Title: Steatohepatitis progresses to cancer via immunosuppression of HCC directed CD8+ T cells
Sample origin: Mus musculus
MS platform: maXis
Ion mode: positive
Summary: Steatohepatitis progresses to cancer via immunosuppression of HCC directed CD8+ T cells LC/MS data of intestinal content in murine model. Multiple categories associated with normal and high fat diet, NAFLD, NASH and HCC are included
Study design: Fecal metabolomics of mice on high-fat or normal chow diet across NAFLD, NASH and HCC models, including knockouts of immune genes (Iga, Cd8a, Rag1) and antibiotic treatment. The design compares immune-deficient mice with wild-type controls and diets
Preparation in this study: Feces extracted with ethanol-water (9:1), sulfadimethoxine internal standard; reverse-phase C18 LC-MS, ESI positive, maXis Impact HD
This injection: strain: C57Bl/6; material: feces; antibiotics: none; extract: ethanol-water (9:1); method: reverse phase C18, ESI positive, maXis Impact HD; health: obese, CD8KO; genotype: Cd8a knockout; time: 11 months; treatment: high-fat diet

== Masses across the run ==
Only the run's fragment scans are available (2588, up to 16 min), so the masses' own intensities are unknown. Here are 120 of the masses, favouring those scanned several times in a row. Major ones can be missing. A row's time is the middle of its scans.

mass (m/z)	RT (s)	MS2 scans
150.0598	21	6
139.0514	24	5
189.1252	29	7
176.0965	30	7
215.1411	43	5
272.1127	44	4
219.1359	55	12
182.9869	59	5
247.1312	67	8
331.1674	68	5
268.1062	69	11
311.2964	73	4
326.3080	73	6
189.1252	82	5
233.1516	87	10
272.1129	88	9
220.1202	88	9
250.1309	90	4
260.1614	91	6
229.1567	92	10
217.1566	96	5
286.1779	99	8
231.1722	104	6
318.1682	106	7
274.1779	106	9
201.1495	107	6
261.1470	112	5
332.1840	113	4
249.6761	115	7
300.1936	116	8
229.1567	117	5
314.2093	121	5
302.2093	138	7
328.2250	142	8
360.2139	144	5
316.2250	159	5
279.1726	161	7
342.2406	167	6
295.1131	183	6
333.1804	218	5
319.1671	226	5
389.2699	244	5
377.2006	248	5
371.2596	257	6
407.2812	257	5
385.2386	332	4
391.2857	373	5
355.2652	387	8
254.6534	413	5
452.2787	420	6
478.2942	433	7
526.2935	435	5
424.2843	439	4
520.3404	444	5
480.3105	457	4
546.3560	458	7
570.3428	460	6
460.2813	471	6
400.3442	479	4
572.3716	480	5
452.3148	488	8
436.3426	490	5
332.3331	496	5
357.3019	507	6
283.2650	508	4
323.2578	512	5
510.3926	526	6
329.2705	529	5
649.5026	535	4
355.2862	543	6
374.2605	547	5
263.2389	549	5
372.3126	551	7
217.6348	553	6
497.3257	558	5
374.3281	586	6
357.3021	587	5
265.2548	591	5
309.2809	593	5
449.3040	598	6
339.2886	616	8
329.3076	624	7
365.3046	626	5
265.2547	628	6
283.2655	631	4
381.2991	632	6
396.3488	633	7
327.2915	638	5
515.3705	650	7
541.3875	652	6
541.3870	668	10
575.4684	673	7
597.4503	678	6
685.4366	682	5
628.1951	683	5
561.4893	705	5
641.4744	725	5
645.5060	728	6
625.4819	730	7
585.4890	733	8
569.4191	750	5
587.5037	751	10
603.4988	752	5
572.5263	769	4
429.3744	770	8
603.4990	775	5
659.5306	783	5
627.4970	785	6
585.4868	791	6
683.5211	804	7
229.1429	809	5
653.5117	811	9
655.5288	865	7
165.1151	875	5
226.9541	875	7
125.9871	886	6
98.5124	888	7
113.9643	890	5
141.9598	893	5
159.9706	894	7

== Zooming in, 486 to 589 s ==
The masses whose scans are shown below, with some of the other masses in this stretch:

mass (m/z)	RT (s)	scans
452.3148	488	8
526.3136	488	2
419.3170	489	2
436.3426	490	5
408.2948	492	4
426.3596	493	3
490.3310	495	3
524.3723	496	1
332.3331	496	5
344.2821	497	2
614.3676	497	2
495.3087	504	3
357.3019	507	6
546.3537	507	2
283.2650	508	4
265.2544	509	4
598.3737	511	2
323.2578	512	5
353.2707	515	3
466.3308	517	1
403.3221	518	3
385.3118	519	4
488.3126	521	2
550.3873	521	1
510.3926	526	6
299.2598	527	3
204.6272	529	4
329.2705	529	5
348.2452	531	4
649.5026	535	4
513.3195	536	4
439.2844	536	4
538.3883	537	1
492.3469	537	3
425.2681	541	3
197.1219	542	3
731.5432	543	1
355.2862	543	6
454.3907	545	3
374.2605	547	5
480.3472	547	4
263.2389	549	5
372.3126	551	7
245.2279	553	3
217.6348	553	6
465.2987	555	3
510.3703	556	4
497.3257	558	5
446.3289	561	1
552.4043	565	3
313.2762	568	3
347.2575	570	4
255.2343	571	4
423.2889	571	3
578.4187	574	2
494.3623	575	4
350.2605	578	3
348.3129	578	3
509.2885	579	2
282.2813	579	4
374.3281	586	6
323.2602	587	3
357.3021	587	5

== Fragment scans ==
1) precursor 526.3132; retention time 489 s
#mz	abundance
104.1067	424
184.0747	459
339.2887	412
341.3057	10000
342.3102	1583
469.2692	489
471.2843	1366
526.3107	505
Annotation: Composition C24H49NO9P+; not identified further. Class: Glycerophospholipids.
Peak assignments: 104.1067: C5H14NO+; 339.2887: C21H39O3+; 341.3057: C21H41O3+; 526.3107: C24H49NO9P+ (precursor)

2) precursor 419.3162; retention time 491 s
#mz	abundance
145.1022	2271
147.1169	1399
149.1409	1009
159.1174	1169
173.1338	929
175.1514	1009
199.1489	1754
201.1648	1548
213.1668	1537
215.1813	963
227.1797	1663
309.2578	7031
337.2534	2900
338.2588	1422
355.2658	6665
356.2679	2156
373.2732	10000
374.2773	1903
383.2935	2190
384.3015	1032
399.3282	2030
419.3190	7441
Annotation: Composition C26H43O4+; not identified further. Class: Steroids and steroid derivatives.
Peak assignments: 145.1022: C11H13+; 147.1169: C11H15+; 159.1174: C12H15+; 173.1338: C13H17+; 199.1489: C15H19+; 201.1648: C15H21+; 213.1668: C16H21+; 215.1813: C16H23+; 227.1797: C17H23+; 309.2578: C23H33+; 337.2534: C24H33O+; 355.2658: C24H35O2+; 373.2732: C24H37O3+ (C2H6O lost); 383.2935: C26H39O2+ (2 H2O lost); 419.3190: C26H43O4+ (precursor)

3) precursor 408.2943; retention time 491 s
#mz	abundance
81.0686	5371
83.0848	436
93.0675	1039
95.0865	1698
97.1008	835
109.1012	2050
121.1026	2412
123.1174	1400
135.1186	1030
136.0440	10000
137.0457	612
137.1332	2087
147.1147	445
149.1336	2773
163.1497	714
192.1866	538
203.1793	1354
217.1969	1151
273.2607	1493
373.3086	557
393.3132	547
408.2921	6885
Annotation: Ion C24H42NO2S+, likely [M+H]+ of C24H41NO2S; structure open. Class: Prenol lipids.
Ranked candidates for C24H41NO2S [M+H]+: COC(=O)C(N)CSCC=C(C)CCC=C(C)CCC=C(C)CCC=C(C)C 0.33; COC(=O)C(CS)NCC=C(C)CCC=C(C)CCC=C(C)CCC=C(C)C 0.05; COC(=O)C(N)CSC(C=C(C)CCC=C(C)C)CC=C(C)CCC=C(C)C 0.03; not listed 0.59
Peak assignments: 81.0686: C6H9+; 83.0848: C6H11+; 95.0865: C7H11+; 97.1008: C7H13+; 109.1012: C8H13+; 121.1026: C9H13+; 123.1174: C9H15+; 135.1186: C10H15+; 136.0440: C4H10NO2S+; 137.1332: C10H17+; 149.1336: C11H17+; 163.1497: C12H19+; 203.1793: C15H23+; 408.2921: C24H42NO2S+ (precursor)

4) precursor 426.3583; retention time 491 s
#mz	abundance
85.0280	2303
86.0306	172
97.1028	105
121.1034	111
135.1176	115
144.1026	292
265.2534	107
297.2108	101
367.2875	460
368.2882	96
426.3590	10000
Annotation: CAR 18:1, C25H47NO4, [M+H]+; acylcarnitine by its class-specific fragments. The chain is known only by its carbons and double bonds.
Peak assignments: 85.0280: C4H5O2+; 97.1028: C7H13+; 121.1034: C9H13+; 135.1176: C10H15+; 144.1026: C7H14NO2+; 265.2534: C18H33O+; 367.2875: C22H39O4+ (C3H9N lost); 426.3590: C25H48NO4+ (precursor)

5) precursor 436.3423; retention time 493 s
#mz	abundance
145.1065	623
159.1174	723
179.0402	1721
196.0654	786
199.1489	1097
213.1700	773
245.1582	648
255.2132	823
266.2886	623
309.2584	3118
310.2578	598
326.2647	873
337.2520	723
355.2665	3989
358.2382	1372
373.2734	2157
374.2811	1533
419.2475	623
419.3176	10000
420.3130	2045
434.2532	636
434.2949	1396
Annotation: Composition C26H46NO4+; not identified further. Class: Steroids and steroid derivatives.
Peak assignments: 159.1174: C12H15+; 199.1489: C15H19+; 309.2584: C23H33+; 337.2520: C24H33O+; 355.2665: C24H35O2+; 373.2734: C24H37O3+; 419.3176: C26H43O4+ (NH3 lost); 420.3130: C25H42NO4+ (CH4 lost)

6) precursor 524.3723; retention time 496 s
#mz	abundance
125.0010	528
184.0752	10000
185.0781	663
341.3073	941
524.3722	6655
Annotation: Composition C26H55NO7P+; not identified further. Class: Glycerophospholipids.
Peak assignments: 125.0010: C2H6O4P+; 341.3073: C21H41O3+; 524.3722: C26H55NO7P+ (precursor)

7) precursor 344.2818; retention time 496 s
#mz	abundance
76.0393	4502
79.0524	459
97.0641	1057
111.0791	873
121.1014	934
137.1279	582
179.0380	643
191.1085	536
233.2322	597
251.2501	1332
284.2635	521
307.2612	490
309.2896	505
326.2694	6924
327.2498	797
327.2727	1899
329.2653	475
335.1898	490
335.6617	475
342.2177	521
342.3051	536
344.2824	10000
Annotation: Composition C19H38NO4+; not identified further.
Peak assignments: 76.0393: C2H6NO2+; 97.0641: C6H9O+; 111.0791: C7H11O+; 121.1014: C9H13+; 326.2694: C19H36NO3+ (H2O lost); 344.2824: C19H38NO4+ (precursor)

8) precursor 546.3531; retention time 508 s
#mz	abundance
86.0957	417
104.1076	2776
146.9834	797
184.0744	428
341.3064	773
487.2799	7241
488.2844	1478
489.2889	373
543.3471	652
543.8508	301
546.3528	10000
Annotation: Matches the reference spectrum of LPC 18:0: C26H54NO7P, ion [M+Na]+. The spectrum gives chain length, not branching or attachment site. Class: lysophosphatidylcholine.
Peak assignments: 86.0957: C5H12N+; 104.1076: C5H14NO+; 341.3064: C21H41O3+; 487.2799: C23H45NaO7P+ (C3H9N lost); 546.3528: C26H54NNaO7P+ (precursor)

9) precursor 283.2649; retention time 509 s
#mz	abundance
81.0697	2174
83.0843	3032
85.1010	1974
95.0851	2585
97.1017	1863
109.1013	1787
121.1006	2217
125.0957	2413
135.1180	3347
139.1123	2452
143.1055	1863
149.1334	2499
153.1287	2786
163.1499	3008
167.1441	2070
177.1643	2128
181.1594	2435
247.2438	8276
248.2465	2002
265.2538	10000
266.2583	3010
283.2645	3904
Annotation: Composition C18H35O2+; not identified further.
Peak assignments: 81.0697: C6H9+; 83.0843: C6H11+; 85.1010: C6H13+; 95.0851: C7H11+; 97.1017: C7H13+; 109.1013: C8H13+; 121.1006: C9H13+; 125.0957: C8H13O+; 135.1180: C10H15+; 139.1123: C9H15O+; 143.1055: C8H15O2+; 149.1334: C11H17+; 153.1287: C10H17O+; 167.1441: C11H19O+; 181.1594: C12H21O+; 247.2438: C18H31+ (2 H2O lost); 265.2538: C18H33O+ (H2O lost); 283.2645: C18H35O2+ (precursor)

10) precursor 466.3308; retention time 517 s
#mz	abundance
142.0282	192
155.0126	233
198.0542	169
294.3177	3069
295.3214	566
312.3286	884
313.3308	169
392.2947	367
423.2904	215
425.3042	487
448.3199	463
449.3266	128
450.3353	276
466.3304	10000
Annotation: Ion C23H49NO6P+, likely [M+H]+ of C23H48NO6P; structure open. Class: Glycerophospholipids.
Ranked candidates for C23H48NO6P [M+H]+: CCCCCCCCC=CCCCCCCCCNCCOP(=O)(O)OCC(O)CO (in silico) 0.09; not listed 0.91
Peak assignments: 294.3177: C20H40N+; 312.3286: C20H42NO+; 392.2947: C20H43NO4P+ (C3H6O2 lost); 423.2904: C21H44O6P+ (C2H5N lost); 425.3042: C21H46O6P+ (C2H3N lost); 448.3199: C23H47NO5P+ (H2O lost); 466.3304: C23H49NO6P+ (precursor)

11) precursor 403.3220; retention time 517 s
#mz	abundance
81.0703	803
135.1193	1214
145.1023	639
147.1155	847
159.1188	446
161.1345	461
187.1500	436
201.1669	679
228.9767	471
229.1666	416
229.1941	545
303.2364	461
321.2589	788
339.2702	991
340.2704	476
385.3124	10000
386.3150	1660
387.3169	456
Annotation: Composition C26H43O3+; not identified further. Class: Steroids and steroid derivatives.
Peak assignments: 81.0703: C6H9+; 145.1023: C11H13+; 159.1188: C12H15+; 161.1345: C12H17+; 187.1500: C14H19+; 201.1669: C15H21+; 229.1941: C17H25+; 303.2364: C20H31O2+; 321.2589: C24H33+; 339.2702: C24H35O+; 385.3124: C26H41O2+ (H2O lost)

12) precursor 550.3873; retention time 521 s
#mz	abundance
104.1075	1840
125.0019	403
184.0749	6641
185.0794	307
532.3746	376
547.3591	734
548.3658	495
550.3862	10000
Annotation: Fragments are those of a lysophosphatidylcholine. Mass fits LPC 20:1, C28H56NO7P, as [M+H]+. The chain is known only by its carbons and double bonds.
Peak assignments: 104.1075: C5H14NO+; 125.0019: C2H6O4P+; 532.3746: C28H55NO6P+ (H2O lost); 550.3862: C28H57NO7P+ (precursor)

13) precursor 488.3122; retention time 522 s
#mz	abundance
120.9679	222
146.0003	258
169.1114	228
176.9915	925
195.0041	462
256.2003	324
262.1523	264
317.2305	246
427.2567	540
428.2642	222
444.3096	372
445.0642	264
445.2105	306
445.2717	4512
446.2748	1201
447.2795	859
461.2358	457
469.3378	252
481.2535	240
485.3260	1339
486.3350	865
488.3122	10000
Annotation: Comes out with scan 10, and together they fit one molecule, C23H48NO6P, as [M+H]+ there and [M+Na]+ here. Probably LPE O-18:1, C23H48NO6P, as [M+Na]+.
Peak assignments: 120.9679: C2H2O4P+; 146.0003: C4H5NO3P+; 262.1523: C10H26NNaO3P+; 427.2567: C21H41NaO5P+ (C2H7NO lost); 445.2717: C21H43NaO6P+ (C2H5N lost); 488.3122: C23H48NNaO6P+ (precursor)

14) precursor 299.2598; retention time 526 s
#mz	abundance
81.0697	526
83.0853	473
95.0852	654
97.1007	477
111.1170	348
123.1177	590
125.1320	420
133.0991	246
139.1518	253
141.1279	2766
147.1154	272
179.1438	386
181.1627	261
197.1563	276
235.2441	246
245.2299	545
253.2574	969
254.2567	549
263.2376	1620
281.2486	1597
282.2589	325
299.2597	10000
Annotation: Composition C18H35O3+; not identified further.
Peak assignments: 81.0697: C6H9+; 83.0853: C6H11+; 95.0852: C7H11+; 97.1007: C7H13+; 111.1170: C8H15+; 123.1177: C9H15+; 125.1320: C9H17+; 141.1279: C9H17O+; 197.1563: C12H21O2+; 235.2441: C17H31+ (CH2O2 + H2O lost); 245.2299: C18H29+ (3 H2O lost); 263.2376: C18H31O+ (2 H2O lost); 281.2486: C18H33O2+ (H2O lost); 299.2597: C18H35O3+ (precursor)

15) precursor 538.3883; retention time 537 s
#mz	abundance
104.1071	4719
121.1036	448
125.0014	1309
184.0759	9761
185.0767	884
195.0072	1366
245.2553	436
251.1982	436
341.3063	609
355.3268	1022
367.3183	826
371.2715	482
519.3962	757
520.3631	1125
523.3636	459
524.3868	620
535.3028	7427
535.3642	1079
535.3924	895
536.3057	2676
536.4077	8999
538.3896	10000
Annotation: Level 3: LPC 19:0 | C27H56NO7P | [M+H]+. Branching and the place of the chain on the backbone are not determined.
Peak assignments: 104.1071: C5H14NO+; 125.0014: C2H6O4P+; 341.3063: C21H41O3+; 367.3183: C23H43O3+; 538.3896: C27H57NO7P+ (precursor)

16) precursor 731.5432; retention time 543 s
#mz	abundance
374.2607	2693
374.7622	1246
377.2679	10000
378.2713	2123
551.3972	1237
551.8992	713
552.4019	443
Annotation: Composition C42H76NaO8+; not identified further.

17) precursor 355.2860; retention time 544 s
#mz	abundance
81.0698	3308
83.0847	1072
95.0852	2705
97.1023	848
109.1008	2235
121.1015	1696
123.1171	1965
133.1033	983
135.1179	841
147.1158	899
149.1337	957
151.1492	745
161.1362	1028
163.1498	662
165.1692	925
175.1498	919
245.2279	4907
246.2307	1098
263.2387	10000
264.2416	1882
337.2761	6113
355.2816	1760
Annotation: Tentative: MG 18:2 (C21H38O4, [M+H]+). The chain is known only by its carbons and double bonds. Belongs to monoacylglycerol.
Peak assignments: 81.0698: C6H9+; 83.0847: C6H11+; 95.0852: C7H11+; 97.1023: C7H13+; 109.1008: C8H13+; 121.1015: C9H13+; 123.1171: C9H15+; 133.1033: C10H13+; 135.1179: C10H15+; 147.1158: C11H15+; 149.1337: C11H17+; 151.1492: C11H19+; 163.1498: C12H19+; 175.1498: C13H19+; 245.2279: C18H29+; 263.2387: C18H31O+ (C3H8O3 lost); 337.2761: C21H37O3+ (H2O lost); 355.2816: C21H39O4+ (precursor)

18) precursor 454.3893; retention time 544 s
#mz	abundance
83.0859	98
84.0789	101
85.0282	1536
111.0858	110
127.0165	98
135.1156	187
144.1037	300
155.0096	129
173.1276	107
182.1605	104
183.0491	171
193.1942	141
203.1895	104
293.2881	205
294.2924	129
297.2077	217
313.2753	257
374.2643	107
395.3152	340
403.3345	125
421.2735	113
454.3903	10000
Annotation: acylcarnitine; CAR 20:1; C27H51NO4; [M+H]+.
Peak assignments: 83.0859: C6H11+; 85.0282: C4H5O2+; 135.1156: C10H15+; 144.1037: C7H14NO2+; 193.1942: C14H25+; 293.2881: C20H37O+; 297.2077: C17H29O4+; 313.2753: C19H37O3+; 395.3152: C24H43O4+ (C3H9N lost); 454.3903: C27H52NO4+ (precursor)

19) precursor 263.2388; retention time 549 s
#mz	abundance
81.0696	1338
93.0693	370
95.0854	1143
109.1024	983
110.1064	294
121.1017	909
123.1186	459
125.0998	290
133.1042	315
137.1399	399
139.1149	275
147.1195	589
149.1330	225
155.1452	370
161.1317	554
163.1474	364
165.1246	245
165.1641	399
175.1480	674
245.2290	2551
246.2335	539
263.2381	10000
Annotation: Composition C18H31O+; not identified further. Class: Fatty Acyls. May be an in-source fragment.
Peak assignments: 81.0696: C6H9+; 93.0693: C7H9+; 95.0854: C7H11+; 109.1024: C8H13+; 121.1017: C9H13+; 123.1186: C9H15+; 149.1330: C11H17+; 155.1452: C10H19O+; 161.1317: C12H17+; 163.1474: C12H19+; 165.1641: C12H21+ (C6H10O lost); 175.1480: C13H19+ (C5H12O lost); 245.2290: C18H29+ (H2O lost); 263.2381: C18H31O+ (precursor)

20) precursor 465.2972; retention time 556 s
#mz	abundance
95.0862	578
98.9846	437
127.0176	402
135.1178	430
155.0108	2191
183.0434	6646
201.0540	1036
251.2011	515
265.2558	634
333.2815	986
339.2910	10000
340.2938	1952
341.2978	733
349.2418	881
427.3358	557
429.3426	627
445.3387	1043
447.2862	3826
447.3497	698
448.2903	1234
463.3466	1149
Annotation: Ion C23H46O7P+, likely [M+H]+ of C23H45O7P; structure open. Class: Glycerophospholipids.
Ranked candidates for C23H45O7P [M+H]+: CCCCCCCCC=CCCCCCCCC(=O)OCC(O)COP(=O)(O)OCC 0.50; CCCCCCCCC=CCCCCCCCC(=O)OCC(O)COP(=O)(OC)OC 0.18; not listed 0.32
Peak assignments: 95.0862: C7H11+; 98.9846: H4O4P+; 135.1178: C10H15+; 155.0108: C3H8O5P+; 251.2011: C16H27O2+; 265.2558: C18H33O+; 333.2815: C22H37O2+; 339.2910: C21H39O3+; 349.2418: C21H33O4+; 447.2862: C23H44O6P+ (H2O lost)

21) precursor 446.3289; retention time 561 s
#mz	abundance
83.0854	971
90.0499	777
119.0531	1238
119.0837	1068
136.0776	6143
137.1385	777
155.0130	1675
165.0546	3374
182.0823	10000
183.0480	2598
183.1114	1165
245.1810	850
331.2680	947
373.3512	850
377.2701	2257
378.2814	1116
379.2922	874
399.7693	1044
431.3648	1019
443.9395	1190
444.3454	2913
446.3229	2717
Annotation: Composition C27H44NO4+; not identified further. Class: Carboxylic acids and derivatives.
Peak assignments: 83.0854: C6H11+; 136.0776: C8H10NO+; 165.0546: C9H9O3+; 182.0823: C9H12NO3+; 331.2680: C22H35O2+; 377.2701: C23H37O4+ (C4H7N lost); 378.2814: C26H36NO+

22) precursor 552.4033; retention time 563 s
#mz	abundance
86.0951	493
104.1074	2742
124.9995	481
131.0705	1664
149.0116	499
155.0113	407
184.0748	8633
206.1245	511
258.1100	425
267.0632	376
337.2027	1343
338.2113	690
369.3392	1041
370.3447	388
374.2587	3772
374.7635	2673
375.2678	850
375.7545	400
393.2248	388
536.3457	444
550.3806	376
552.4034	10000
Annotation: lysophosphatidylcholine; LPC 20:0; C28H58NO7P; [M+H]+. The spectrum gives chain length, not branching or attachment site.
Peak assignments: 86.0951: C5H12N+; 104.1074: C5H14NO+; 124.9995: C2H6O4P+; 131.0705: C6H11O3+; 155.0113: C3H8O5P+; 258.1100: C8H21NO6P+; 338.2113: C15H33NO5P+; 369.3392: C23H45O3+; 375.2678: C20H40O4P+; 552.4034: C28H59NO7P+ (precursor)

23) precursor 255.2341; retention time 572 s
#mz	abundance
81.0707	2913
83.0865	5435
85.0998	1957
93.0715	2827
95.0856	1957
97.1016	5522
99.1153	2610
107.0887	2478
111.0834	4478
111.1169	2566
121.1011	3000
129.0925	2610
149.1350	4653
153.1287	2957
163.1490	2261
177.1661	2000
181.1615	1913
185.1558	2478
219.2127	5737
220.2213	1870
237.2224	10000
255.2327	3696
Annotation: Composition C16H31O2+; not identified further.
Peak assignments: 81.0707: C6H9+; 83.0865: C6H11+; 85.0998: C6H13+; 93.0715: C7H9+; 95.0856: C7H11+; 97.1016: C7H13+; 111.1169: C8H15+; 121.1011: C9H13+; 129.0925: C7H13O2+; 153.1287: C10H17O+; 177.1661: C13H21+; 181.1615: C12H21O+ (C4H10O lost); 185.1558: C11H21O2+ (C5H10 lost); 219.2127: C16H27+ (2 H2O lost); 237.2224: C16H29O+ (H2O lost); 255.2327: C16H31O2+ (precursor)

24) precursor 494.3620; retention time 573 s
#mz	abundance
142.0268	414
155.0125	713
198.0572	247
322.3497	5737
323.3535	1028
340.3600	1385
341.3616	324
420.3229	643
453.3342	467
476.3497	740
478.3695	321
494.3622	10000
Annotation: C25H52NO6P, [M+H]+: LPE O-20:1 or an isomer (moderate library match). The chain is known only by its carbons and double bonds. Compound class: ether lysophosphatidylethanolamine.
Peak assignments: 322.3497: C22H44N+; 340.3600: C22H46NO+; 420.3229: C22H47NO4P+ (C3H6O2 lost); 476.3497: C25H51NO5P+ (H2O lost); 494.3622: C25H53NO6P+ (precursor)

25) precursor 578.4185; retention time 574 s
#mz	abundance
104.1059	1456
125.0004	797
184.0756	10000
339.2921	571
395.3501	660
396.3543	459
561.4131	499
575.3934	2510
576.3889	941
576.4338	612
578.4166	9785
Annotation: Lipid: LPC 22:1 (C30H60NO7P, [M+H]+). Double-bond position and branching are not determined.
Peak assignments: 104.1059: C5H14NO+; 125.0004: C2H6O4P+; 339.2921: C21H39O3+; 395.3501: C25H47O3+; 578.4166: C30H61NO7P+ (precursor)

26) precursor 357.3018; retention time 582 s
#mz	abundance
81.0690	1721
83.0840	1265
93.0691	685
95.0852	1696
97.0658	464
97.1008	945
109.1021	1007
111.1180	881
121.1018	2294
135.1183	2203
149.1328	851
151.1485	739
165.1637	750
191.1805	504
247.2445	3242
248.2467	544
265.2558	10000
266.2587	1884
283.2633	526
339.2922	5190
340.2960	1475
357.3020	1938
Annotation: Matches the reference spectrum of MG 18:1: C21H40O4, ion [M+H]+. The chain is known only by its carbons and double bonds. (monoacylglycerol).
Peak assignments: 81.0690: C6H9+; 83.0840: C6H11+; 93.0691: C7H9+; 95.0852: C7H11+; 97.0658: C6H9O+; 97.1008: C7H13+; 109.1021: C8H13+; 111.1180: C8H15+; 121.1018: C9H13+; 135.1183: C10H15+; 149.1328: C11H17+; 151.1485: C11H19+; 165.1637: C12H21+; 191.1805: C14H23+; 247.2445: C18H31+; 265.2558: C18H33O+ (C3H8O3 lost); 283.2633: C18H35O2+ (C3H6O2 lost); 339.2922: C21H39O3+ (H2O lost); 357.3020: C21H41O4+ (precursor)

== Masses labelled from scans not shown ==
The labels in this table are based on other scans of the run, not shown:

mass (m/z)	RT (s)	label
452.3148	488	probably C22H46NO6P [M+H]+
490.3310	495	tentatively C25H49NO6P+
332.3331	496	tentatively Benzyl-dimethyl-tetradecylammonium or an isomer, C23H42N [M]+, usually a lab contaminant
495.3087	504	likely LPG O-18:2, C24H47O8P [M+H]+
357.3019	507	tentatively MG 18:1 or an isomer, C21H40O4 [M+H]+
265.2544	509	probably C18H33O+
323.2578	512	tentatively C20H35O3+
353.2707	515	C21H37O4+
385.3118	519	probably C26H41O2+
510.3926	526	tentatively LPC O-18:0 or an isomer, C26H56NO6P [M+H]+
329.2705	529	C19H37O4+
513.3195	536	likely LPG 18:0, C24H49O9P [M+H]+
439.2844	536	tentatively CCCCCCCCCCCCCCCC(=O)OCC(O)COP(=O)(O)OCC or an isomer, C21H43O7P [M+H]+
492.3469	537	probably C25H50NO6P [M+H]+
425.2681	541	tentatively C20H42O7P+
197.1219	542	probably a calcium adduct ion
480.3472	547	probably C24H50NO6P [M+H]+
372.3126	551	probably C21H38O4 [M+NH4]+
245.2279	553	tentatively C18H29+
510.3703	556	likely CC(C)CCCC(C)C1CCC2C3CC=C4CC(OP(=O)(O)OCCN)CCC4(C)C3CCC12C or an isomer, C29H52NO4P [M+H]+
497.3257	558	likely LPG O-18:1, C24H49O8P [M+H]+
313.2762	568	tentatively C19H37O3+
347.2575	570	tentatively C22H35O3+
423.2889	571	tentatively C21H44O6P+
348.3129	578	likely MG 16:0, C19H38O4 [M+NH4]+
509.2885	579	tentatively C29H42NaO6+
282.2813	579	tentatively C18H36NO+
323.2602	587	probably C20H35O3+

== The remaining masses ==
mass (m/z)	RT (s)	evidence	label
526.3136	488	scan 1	C24H49NO9P+
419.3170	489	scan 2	C26H43O4+
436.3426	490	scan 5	C26H46NO4+
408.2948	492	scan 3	probably C24H41NO2S [M+H]+
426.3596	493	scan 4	CAR 18:1, C25H47NO4 [M+H]+
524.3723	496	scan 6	C26H55NO7P+
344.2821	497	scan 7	C19H38NO4+
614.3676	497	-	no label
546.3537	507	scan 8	putatively LPC 18:0, C26H54NO7P [M+Na]+
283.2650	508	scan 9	C18H35O2+
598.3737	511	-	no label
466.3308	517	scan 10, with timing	probably [M+H]+ of the molecule that gives 488.3126 (likely LPE O-18:1)
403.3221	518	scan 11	C26H43O3+
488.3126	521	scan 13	likely LPE O-18:1, C23H48NO6P [M+Na]+
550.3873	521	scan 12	LPC 20:1, C28H56NO7P [M+H]+
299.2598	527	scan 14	C18H35O3+
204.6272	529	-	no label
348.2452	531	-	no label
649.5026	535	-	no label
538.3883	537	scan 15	LPC 19:0, C27H56NO7P [M+H]+
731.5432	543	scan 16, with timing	probably [2M+Na]+ of the molecule that gives 355.2862 (tentatively MG 18:2 or an isomer)
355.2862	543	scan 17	tentatively MG 18:2 or an isomer, C21H38O4 [M+H]+
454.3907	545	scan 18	CAR 20:1, C27H51NO4 [M+H]+
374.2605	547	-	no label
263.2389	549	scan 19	C18H31O+
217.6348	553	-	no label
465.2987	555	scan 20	probably C23H45O7P [M+H]+
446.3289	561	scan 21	C27H44NO4+
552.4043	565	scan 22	LPC 20:0, C28H58NO7P [M+H]+
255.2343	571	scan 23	C16H31O2+
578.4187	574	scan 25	LPC 22:1, C30H60NO7P [M+H]+
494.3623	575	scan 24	tentatively LPE O-20:1 or an isomer, C25H52NO6P [M+H]+
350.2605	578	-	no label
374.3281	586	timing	probably [M+NH4]+ of the molecule that gives 357.3021 (putatively MG 18:1)
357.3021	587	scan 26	putatively MG 18:1, C21H40O4 [M+H]+

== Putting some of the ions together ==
- At 521 s, 2 masses probably come from one molecule, likely LPE O-18:1 (C23H48NO6P): 488.3126 [M+Na]+ and 466.3308 [M+H]+.
- At 543 s, 2 masses probably come from one molecule, tentatively MG 18:2 or an isomer (C21H38O4): 355.2862 [M+H]+ and 731.5432 [2M+Na]+.
- At 587 s, 2 masses probably come from one molecule, putatively MG 18:1 (C21H40O4): 357.3021 [M+H]+ and 374.3281 [M+NH4]+.